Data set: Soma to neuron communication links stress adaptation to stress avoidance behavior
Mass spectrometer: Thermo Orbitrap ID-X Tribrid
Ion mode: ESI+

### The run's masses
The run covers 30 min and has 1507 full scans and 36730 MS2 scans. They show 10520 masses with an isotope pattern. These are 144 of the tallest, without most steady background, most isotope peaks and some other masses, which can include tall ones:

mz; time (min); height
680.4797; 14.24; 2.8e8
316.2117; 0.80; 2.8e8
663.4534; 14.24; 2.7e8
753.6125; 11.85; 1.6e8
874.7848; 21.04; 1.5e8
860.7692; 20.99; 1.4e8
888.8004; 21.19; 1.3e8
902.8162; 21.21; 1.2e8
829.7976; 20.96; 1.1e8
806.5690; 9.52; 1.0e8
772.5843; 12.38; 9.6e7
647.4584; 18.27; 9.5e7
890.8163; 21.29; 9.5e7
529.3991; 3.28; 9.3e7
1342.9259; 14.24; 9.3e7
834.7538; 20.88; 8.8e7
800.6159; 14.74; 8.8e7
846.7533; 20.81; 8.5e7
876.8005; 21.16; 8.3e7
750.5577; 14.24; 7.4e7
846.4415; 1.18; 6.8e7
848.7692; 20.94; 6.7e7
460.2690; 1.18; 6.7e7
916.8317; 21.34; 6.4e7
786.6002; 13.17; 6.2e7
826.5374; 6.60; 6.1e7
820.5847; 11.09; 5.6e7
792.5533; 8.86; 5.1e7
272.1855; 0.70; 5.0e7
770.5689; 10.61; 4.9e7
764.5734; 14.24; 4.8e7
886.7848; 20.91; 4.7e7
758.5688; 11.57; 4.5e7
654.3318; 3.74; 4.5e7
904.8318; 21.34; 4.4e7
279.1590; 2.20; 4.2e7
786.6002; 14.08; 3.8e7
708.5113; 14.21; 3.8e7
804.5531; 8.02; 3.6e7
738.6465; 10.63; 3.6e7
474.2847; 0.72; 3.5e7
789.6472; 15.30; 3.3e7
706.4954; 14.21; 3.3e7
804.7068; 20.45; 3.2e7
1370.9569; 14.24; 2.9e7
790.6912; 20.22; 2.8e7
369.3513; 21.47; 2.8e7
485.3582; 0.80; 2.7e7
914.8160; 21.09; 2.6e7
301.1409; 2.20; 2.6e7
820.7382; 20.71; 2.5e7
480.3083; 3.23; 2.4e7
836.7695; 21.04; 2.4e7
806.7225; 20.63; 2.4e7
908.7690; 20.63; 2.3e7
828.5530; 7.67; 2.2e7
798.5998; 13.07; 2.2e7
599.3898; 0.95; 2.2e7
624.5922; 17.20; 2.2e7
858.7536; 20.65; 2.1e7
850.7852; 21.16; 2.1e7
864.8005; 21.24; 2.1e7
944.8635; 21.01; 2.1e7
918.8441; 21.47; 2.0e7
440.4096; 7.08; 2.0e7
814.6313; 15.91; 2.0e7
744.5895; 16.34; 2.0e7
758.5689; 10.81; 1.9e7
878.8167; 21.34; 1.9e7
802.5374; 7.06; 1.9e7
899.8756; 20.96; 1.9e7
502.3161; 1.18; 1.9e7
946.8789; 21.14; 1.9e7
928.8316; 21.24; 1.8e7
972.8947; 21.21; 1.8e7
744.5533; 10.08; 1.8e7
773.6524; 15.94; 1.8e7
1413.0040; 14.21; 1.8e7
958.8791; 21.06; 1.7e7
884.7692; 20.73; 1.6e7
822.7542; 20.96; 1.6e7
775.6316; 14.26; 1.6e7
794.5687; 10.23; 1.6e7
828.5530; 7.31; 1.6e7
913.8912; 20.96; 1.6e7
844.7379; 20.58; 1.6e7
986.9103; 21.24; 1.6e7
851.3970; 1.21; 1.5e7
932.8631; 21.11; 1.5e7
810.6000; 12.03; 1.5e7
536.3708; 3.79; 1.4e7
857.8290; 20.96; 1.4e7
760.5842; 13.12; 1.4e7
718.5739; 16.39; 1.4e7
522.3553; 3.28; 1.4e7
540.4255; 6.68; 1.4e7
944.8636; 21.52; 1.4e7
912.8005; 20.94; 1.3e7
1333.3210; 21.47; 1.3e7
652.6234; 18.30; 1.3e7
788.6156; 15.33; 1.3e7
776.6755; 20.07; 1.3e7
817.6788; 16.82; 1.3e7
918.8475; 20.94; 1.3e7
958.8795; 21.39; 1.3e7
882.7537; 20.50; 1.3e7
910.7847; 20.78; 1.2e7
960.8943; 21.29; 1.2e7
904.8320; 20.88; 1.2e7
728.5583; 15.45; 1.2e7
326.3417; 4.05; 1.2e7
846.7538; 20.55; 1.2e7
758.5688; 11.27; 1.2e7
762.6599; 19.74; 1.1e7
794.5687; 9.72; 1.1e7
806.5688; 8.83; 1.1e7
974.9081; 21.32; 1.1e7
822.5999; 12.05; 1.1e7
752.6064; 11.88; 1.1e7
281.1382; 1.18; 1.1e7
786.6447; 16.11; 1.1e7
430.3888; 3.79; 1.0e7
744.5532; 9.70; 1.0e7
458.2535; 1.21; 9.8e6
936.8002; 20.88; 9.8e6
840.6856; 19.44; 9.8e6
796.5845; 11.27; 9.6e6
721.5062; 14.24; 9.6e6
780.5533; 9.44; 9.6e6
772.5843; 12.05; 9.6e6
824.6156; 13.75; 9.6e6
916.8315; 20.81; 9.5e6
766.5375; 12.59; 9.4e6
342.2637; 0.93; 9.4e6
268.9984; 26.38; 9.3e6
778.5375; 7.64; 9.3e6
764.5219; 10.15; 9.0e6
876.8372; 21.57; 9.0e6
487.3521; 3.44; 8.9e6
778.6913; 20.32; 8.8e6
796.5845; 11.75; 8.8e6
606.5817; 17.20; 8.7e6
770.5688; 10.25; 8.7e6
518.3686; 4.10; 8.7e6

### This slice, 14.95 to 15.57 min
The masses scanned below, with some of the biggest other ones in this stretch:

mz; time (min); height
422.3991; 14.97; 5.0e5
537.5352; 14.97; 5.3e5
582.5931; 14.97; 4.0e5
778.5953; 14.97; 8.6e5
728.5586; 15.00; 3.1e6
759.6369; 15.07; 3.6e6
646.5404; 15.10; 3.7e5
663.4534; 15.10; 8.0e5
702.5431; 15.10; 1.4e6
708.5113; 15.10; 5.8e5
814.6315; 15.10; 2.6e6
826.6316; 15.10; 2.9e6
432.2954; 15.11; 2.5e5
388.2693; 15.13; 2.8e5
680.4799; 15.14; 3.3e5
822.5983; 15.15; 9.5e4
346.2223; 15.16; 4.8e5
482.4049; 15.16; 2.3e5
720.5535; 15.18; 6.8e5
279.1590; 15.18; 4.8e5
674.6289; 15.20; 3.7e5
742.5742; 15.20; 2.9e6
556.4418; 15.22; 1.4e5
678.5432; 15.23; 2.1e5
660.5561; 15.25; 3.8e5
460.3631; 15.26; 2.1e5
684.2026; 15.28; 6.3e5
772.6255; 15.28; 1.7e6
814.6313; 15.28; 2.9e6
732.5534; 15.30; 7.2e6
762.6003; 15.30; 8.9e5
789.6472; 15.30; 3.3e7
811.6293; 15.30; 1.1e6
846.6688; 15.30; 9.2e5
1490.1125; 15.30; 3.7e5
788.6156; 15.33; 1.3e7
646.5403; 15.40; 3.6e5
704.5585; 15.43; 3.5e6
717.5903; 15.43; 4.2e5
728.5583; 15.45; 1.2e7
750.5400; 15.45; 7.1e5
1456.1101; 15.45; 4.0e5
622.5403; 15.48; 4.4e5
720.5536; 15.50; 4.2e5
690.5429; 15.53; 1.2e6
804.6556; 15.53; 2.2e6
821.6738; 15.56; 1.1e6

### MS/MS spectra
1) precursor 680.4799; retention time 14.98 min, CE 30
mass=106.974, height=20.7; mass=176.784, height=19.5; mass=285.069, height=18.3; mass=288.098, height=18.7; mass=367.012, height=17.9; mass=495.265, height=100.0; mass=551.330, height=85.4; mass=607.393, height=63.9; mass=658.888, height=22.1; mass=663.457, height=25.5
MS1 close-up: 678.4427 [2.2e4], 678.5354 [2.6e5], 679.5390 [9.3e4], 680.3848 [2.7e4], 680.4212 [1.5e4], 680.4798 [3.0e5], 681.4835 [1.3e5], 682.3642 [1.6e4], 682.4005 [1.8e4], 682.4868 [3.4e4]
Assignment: Tentative composition C42H67NO4P+. This scan alone may not settle the call.

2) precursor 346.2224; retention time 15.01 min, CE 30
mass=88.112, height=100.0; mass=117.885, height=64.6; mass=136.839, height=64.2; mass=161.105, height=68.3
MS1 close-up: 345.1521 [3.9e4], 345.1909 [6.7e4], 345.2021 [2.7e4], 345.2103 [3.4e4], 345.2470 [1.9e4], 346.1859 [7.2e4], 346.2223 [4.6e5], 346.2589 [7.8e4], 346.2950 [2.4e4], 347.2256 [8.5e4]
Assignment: Tentative composition C17H32NO6+. This scan alone may not settle the call.
Fragment ions:
- 88.112 = C5H14N+

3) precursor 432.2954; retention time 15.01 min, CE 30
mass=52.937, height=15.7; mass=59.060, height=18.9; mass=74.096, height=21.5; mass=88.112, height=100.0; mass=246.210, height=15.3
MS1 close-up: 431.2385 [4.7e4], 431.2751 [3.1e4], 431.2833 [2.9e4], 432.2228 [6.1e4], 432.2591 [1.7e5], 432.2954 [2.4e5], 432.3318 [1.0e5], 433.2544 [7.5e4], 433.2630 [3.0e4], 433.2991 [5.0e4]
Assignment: Tentative composition C22H42NO7+. This scan alone may not settle the call. The spectrum may be mixed.
Fragment ions:
- 74.096 = C4H12N+
- 88.112 = C5H14N+

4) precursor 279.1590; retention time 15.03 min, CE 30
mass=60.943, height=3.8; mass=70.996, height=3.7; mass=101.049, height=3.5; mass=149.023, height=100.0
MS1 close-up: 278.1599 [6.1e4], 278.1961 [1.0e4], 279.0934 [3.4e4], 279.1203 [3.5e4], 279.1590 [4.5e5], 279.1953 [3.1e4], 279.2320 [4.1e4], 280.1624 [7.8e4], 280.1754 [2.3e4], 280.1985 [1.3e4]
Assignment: Tentative composition C16H23O4+. Likely class: Benzene and substituted derivatives.
Ranked candidates for C16H22O4 [M+H]+:
- 26% Dibutyl phthalate, CCCCOC(=O)c1ccccc1C(=O)OCCCC
- 6% Diisobutyl phthalate, CC(C)COC(=O)c1ccccc1C(=O)OCC(C)C
- 4% Octyl hydrogen phthalate, CCCCCCCCOC(=O)c1ccccc1C(=O)O
- 64% none of these
Fragment ions:
- 149.023 = C8H5O3+

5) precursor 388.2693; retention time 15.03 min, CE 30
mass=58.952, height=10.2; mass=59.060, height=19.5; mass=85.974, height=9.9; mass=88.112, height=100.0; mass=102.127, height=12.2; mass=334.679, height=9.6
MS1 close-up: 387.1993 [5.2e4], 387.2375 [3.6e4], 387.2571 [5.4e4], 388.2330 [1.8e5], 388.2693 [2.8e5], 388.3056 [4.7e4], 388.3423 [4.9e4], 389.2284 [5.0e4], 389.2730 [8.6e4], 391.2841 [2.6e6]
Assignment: Fragments with one fitting formula: 88.112 C5H14N+, 59.060 C2H7N2+. Candidate ion formulas, none certain: C20H38NO6+ 0.13. The spectrum may be mixed.

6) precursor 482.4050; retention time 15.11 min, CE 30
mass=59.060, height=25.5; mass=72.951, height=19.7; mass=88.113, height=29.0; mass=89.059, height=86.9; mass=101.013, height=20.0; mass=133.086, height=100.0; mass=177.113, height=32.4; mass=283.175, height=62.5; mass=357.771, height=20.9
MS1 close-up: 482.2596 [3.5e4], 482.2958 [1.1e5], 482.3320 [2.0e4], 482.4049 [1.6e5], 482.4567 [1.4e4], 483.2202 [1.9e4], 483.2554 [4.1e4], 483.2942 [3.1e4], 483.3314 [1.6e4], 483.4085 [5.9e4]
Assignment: Ion formula C25H56NO7+; adduct and structure open. Likely class: Organooxygen compounds.
Fragment ions:
- 283.175 = C12H27O7+

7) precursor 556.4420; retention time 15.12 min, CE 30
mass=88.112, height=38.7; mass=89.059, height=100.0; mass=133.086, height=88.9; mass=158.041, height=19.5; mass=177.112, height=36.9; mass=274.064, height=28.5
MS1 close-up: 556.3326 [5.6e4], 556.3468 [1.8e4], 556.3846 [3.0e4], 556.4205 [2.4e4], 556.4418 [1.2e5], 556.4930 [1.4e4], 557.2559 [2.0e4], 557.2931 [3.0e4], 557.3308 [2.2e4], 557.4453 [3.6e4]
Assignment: Ion formula C28H62NO9+; adduct and structure open. Likely class: Organooxygen compounds.
Fragment ions:
- 89.059 = C4H9O2+
- 133.086 = C6H13O3+
- 177.112 = C8H17O4+

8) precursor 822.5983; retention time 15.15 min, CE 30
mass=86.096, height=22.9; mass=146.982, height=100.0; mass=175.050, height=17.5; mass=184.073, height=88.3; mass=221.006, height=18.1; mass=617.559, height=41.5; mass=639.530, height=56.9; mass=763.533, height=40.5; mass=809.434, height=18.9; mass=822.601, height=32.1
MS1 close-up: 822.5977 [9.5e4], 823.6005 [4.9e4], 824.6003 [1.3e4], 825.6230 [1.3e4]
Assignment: Tentative composition C45H86NNaO8P+.
Fragment ions:
- 86.096 = C5H12N+
- 146.982 = C2H5NaO4P+
- 175.050 = C5H13NaO3P+
- 822.601 = C45H86NNaO8P+ precursor

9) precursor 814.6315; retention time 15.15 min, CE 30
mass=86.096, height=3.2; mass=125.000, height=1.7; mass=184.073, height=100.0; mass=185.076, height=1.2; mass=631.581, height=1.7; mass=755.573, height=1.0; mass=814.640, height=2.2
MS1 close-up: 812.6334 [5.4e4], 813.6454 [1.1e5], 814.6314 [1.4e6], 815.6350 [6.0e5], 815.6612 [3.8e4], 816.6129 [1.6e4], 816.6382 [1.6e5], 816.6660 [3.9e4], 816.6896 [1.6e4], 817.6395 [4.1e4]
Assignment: [M+H]+ of PC 38:2, C46H88NO8P (rule-based lipid annotation).
Fragment ions:
- 184.073 = C5H15NO4P+
- 814.640 = C46H89NO8P+ precursor

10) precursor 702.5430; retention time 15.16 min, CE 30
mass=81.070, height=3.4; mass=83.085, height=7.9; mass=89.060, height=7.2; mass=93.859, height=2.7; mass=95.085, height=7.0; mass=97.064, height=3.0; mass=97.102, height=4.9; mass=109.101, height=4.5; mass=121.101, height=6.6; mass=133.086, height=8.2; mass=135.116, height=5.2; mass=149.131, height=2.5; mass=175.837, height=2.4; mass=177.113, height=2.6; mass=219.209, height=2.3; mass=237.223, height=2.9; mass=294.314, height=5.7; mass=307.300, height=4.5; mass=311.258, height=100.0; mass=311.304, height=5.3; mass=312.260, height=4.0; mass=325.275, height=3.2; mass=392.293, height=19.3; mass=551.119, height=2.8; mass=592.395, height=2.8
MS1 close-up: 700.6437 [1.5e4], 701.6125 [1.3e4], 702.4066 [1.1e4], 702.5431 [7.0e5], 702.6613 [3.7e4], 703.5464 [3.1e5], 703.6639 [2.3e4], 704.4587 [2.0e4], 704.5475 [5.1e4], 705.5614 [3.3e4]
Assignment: Ion formula C39H77NO7P+; adduct and structure open. Likely class: Glycerophospholipids.
Fragment ions:
- 83.085 = C6H11+
- 95.085 = C7H11+
- 97.102 = C7H13+
- 109.101 = C8H13+
- 121.101 = C9H13+
- 135.116 = C10H15+
- 294.314 = C20H40N+
- 307.300 = C21H39O+
- 311.258 = C19H35O3+

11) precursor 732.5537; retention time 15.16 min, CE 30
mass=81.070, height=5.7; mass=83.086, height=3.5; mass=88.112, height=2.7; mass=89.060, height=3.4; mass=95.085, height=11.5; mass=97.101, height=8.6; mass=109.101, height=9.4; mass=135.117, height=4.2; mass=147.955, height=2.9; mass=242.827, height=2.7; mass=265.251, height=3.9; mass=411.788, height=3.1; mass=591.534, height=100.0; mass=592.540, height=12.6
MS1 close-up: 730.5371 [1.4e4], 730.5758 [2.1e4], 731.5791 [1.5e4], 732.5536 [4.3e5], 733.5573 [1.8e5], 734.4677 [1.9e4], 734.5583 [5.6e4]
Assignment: Lipid: PE 35:1 (C40H78NO8P, [M+H]+).
Fragment ions:
- 81.070 = C6H9+
- 95.085 = C7H11+
- 97.101 = C7H13+
- 109.101 = C8H13+
- 135.117 = C10H15+
- 591.534 = C38H71O4+

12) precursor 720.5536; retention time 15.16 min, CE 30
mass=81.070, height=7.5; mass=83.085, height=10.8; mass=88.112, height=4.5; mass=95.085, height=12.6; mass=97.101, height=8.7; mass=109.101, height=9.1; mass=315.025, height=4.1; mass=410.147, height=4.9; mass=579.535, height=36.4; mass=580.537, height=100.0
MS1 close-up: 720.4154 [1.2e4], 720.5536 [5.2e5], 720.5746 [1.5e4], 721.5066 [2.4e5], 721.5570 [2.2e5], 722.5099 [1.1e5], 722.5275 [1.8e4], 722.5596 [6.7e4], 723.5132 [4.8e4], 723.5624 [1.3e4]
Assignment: Fragments are those of a phosphatidylethanolamine. Mass fits PE 34:0, C39H78NO8P, as [M+H]+.
Fragment ions:
- 81.070 = C6H9+
- 83.085 = C6H11+
- 88.112 = C5H14N+
- 95.085 = C7H11+
- 97.101 = C7H13+
- 109.101 = C8H13+
- 579.535 = C37H71O4+

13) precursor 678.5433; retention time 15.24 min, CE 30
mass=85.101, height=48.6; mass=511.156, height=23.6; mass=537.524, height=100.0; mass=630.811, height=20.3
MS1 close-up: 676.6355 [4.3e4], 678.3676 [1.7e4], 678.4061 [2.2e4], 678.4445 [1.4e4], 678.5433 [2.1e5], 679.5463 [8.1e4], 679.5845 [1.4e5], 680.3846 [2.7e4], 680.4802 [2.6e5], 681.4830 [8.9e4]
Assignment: Ion formula C37H77NO7P+; adduct and structure open. Likely class: Glycerophospholipids.
Fragment ions:
- 85.101 = C6H13+
- 537.524 = C35H69O3+

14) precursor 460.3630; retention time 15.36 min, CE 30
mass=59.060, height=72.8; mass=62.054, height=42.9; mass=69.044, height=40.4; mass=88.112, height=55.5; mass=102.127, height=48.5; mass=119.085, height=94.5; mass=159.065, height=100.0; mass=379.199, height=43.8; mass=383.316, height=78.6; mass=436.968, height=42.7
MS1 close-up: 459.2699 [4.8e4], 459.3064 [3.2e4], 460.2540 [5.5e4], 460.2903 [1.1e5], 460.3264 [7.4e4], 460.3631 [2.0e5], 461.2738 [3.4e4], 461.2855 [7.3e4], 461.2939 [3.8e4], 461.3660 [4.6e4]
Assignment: Ion formula C25H50NO6+; adduct and structure open. The spectrum may be mixed.

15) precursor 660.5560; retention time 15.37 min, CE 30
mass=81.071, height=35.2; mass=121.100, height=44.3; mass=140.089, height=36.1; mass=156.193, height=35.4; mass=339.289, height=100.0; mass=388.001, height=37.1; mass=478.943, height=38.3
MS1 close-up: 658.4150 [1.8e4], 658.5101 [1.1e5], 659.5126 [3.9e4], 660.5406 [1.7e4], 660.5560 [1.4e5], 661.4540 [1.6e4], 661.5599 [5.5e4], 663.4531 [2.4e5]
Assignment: Tentative composition C41H74NO5+.
Fragment ions:
- 81.071 = C6H9+
- 121.100 = C9H13+
- 339.289 = C21H39O3+

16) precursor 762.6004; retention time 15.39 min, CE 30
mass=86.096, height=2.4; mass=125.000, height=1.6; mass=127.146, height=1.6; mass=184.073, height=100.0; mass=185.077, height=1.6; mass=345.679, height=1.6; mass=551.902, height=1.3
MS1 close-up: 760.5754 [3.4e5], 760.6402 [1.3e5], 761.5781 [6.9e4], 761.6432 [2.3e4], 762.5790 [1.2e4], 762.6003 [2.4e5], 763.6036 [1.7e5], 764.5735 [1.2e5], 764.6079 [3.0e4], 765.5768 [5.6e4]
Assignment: Lipid: PC 34:0 (C42H84NO8P, [M+H]+).
Fragment ions:
- 184.073 = C5H15NO4P+

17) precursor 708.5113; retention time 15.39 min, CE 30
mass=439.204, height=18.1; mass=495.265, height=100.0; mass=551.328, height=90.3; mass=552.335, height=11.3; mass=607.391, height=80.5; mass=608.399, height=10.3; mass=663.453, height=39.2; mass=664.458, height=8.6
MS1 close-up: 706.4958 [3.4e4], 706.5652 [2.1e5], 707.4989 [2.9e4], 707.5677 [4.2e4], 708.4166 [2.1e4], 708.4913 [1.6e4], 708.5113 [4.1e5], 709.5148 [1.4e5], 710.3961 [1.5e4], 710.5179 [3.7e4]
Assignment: Precursor loses C2H7N to 663.453. Candidate ion formulas, none certain: C44H71NO4P+ 0.26.

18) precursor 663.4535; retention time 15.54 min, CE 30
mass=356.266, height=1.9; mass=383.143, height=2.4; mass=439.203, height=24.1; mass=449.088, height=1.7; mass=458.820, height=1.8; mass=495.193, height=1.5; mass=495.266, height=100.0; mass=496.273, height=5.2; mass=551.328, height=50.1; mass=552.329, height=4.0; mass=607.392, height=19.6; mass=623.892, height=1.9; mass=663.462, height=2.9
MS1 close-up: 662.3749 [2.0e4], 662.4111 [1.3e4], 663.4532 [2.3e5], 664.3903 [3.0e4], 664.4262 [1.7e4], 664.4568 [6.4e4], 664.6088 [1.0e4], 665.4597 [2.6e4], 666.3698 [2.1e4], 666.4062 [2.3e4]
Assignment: Tris(2,4-di-tert-butylphenyl)phosphate, C42H63O4P, [M+H]+, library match (level 2). SMILES CC(C)(C)c1ccc(OP(=O)(Oc2ccc(C(C)(C)C)cc2C(C)(C)C)Oc2ccc(C(C)(C)C)cc2C(C)(C)C)c(C(C)(C)C)c1. (Organic phosphoric acids and derivatives).
Fragment ions:
- 439.203 = C26H32O4P+
- 495.266 = C30H40O4P+
- 551.328 = C34H48O4P+

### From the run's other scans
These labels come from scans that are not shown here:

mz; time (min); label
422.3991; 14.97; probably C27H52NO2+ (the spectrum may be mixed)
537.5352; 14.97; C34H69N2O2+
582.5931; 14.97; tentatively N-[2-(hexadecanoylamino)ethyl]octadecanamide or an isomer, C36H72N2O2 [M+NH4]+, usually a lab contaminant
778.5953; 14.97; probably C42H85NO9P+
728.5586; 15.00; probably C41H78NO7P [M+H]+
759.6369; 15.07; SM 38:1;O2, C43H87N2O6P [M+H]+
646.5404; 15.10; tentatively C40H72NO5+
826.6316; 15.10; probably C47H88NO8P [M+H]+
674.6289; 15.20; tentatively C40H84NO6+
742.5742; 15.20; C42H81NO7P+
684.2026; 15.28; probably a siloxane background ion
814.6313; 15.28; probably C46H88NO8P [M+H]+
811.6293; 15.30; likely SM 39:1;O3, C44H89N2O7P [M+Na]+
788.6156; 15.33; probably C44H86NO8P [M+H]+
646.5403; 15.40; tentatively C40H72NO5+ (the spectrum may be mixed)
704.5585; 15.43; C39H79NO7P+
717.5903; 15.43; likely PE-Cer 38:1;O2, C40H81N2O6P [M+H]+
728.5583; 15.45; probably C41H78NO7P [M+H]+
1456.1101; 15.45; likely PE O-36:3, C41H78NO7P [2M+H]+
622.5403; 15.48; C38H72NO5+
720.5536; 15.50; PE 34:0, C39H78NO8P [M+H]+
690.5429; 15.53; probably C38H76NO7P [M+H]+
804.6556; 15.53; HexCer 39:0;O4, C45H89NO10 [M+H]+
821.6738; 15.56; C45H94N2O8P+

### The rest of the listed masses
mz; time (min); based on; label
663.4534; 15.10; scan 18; putatively Tris(2,4-di-tert-butylphenyl)phosphate, C42H63O4P [M+H]+, usually a lab contaminant
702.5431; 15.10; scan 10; C39H77NO7P+
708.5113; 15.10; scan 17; unknown
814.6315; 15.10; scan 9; PC 38:2, C46H88NO8P [M+H]+
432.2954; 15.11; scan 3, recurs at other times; tentatively C22H42NO7+ (the spectrum may be mixed) (perhaps background, or a peak's tail)
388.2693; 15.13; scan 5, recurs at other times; unknown (perhaps background, or a peak's tail)
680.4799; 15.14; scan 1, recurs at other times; tentatively C42H67NO4P+ (perhaps background, or a peak's tail)
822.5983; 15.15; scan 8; tentatively C45H86NNaO8P+
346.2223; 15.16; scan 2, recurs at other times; tentatively C17H32NO6+ (perhaps background, or a peak's tail)
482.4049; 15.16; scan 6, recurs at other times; C25H56NO7+ (perhaps background, or a peak's tail)
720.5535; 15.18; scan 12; PE 34:0, C39H78NO8P [M+H]+
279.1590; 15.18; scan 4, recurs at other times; tentatively C16H23O4+ (perhaps background, or a peak's tail)
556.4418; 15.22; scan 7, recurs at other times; C28H62NO9+ (perhaps background, or a peak's tail)
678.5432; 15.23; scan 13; C37H77NO7P+
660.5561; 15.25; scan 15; tentatively C41H74NO5+
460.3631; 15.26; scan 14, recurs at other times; probably C25H50NO6+ (the spectrum may be mixed) (perhaps background, or a peak's tail)
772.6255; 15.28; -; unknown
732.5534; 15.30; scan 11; PE 35:1, C40H78NO8P [M+H]+
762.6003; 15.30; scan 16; PC 34:0, C42H84NO8P [M+H]+
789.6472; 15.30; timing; probably [M+H]+ of the molecule that gives 811.6293 (likely SM 39:1;O3)
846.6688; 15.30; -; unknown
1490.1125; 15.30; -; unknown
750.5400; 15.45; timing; probably [M+Na]+ of the molecule that gives 728.5583 (C41H78NO7P)

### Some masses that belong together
- At 15.30 min, 2 masses probably come from one molecule, likely SM 39:1;O3 (C44H89N2O7P): 811.6293 [M+Na]+ and 789.6472 [M+H]+.
- At 15.45 min, 2 masses probably come from one molecule, C41H78NO7P: 728.5583 [M+H]+ and 750.5400 [M+Na]+.